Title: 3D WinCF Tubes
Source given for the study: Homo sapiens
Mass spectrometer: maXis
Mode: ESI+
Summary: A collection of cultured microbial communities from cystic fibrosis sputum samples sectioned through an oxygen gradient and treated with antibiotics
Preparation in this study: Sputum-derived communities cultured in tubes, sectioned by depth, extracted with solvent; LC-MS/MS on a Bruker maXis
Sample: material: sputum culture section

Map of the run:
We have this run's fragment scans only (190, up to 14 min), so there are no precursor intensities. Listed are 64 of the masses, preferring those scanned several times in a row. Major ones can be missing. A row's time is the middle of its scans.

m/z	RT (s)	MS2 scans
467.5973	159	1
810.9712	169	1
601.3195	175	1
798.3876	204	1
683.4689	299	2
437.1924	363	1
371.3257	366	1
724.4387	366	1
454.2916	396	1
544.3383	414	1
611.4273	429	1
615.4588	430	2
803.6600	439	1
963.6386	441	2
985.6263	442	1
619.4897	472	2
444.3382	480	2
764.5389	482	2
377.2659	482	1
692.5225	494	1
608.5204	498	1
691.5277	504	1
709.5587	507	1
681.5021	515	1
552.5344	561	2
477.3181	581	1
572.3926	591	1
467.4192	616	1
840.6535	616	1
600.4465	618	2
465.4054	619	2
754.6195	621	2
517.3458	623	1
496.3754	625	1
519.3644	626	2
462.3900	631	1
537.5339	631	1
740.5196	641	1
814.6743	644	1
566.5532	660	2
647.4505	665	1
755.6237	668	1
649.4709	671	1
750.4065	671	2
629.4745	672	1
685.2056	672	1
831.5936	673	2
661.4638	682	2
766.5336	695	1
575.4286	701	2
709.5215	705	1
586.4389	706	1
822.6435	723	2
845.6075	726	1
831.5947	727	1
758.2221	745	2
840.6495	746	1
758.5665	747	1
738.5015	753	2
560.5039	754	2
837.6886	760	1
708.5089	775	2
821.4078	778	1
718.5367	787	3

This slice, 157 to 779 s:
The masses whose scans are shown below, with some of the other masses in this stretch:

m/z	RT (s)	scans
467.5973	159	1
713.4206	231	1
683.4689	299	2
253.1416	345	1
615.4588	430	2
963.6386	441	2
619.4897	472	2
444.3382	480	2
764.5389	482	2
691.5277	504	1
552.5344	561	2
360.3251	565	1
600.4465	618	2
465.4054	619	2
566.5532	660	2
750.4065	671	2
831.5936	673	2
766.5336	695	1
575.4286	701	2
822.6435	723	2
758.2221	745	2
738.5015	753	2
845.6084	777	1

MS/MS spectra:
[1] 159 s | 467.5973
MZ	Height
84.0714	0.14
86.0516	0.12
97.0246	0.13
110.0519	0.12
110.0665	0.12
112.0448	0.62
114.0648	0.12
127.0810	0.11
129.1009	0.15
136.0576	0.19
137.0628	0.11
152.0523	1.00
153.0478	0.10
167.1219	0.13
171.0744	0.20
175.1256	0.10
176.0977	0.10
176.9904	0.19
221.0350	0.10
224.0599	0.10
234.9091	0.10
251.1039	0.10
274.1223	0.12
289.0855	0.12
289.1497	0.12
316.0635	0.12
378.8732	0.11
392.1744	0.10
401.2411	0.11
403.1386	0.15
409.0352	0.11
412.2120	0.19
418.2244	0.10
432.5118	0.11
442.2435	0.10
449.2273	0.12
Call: By mass alone: 114.0648 C4H8N3O+.

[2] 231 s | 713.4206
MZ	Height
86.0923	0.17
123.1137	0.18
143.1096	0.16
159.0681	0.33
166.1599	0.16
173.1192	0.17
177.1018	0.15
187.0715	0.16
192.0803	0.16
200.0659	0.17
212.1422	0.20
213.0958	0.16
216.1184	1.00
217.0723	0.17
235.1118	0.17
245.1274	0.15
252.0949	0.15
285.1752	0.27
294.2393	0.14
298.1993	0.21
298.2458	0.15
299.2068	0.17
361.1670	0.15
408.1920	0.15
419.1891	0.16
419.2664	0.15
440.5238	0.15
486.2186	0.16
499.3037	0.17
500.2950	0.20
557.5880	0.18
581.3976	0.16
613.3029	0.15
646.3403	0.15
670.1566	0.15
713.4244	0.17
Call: By mass alone: 166.1599 C11H20N+.

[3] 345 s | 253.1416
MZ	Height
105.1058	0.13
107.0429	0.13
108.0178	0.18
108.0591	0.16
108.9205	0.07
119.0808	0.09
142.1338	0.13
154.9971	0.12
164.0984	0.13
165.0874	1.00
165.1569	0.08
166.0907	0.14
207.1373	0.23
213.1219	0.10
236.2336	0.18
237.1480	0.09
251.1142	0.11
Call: Tentative composition C14H21O4+. This spectrum alone may not be enough to confirm it. Some main peaks are unassigned, so the spectrum may be mixed.

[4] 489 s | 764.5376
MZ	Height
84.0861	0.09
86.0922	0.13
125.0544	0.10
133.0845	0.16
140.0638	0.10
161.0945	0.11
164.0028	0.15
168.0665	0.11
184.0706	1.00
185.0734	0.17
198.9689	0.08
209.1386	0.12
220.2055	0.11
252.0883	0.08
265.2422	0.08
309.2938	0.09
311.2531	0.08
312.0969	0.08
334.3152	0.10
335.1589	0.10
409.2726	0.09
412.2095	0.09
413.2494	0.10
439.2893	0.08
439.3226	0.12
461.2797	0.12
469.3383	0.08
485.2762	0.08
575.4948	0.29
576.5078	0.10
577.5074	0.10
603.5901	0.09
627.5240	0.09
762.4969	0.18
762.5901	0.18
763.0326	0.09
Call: Tentative composition C40H79NO10P+. A better scan would help confirm this.

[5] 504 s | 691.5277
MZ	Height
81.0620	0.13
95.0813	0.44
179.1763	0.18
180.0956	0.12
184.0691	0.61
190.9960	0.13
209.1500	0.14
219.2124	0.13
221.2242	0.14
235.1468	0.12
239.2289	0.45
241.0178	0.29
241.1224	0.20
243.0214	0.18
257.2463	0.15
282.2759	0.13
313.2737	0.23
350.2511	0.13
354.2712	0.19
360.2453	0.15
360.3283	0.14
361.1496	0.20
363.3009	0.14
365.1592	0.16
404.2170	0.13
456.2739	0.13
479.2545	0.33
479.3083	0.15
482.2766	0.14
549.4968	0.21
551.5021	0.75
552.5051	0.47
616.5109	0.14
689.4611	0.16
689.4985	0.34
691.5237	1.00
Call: Tentative composition C38H76O8P+.

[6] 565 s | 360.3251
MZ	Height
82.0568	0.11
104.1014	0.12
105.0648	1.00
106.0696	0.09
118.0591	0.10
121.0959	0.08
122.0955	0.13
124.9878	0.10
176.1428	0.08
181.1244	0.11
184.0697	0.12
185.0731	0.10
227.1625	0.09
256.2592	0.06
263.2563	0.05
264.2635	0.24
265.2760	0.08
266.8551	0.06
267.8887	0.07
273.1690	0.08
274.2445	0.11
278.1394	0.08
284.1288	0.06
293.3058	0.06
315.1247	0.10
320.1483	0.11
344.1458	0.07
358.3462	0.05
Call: Composition C24H42NO+; not identified further. Some main peaks are unassigned, so the spectrum may be mixed.

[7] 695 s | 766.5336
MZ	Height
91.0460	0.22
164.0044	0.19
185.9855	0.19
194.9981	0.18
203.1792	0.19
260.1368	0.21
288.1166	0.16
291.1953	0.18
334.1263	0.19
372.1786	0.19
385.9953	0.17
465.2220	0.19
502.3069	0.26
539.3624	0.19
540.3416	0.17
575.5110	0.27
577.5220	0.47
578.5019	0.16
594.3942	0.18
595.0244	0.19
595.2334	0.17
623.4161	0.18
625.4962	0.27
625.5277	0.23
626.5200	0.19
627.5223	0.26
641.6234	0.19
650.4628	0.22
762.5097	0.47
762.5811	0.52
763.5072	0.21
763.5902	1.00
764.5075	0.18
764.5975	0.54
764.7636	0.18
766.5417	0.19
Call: Tentative composition C41H78NNaO8P+. This ion alone may not settle the call.

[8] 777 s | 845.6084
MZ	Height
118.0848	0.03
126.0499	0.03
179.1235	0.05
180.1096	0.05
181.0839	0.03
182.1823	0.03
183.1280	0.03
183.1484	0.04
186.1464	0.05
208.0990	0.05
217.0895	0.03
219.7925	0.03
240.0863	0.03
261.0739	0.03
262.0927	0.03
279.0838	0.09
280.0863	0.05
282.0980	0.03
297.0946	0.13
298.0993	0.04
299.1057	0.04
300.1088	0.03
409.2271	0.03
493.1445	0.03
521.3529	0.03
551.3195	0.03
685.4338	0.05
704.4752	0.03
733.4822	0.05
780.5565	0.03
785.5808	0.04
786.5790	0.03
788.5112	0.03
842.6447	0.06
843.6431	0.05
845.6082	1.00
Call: Losses from the precursor: C2H4O2 to 785.5808. By mass alone: 118.0848 C5H12NO2+.

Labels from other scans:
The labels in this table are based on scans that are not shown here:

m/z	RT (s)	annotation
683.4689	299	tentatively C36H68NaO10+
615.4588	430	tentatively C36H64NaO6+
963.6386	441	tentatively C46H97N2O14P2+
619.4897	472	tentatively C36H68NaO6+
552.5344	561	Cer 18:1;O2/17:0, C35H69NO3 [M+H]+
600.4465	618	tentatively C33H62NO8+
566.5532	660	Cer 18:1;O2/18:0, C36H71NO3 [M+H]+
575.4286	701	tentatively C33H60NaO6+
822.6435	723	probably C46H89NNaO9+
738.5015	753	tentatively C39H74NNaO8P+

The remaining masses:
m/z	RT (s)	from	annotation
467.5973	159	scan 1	unknown
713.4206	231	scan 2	unknown
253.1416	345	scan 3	tentatively C14H21O4+ (the spectrum may be mixed)
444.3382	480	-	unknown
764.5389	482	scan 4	tentatively C40H79NO10P+
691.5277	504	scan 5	tentatively C38H76O8P+
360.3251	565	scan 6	probably C24H42NO+ (the spectrum may be mixed)
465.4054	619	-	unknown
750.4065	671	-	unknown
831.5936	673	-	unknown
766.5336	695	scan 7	tentatively C41H78NNaO8P+
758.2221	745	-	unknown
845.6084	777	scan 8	unknown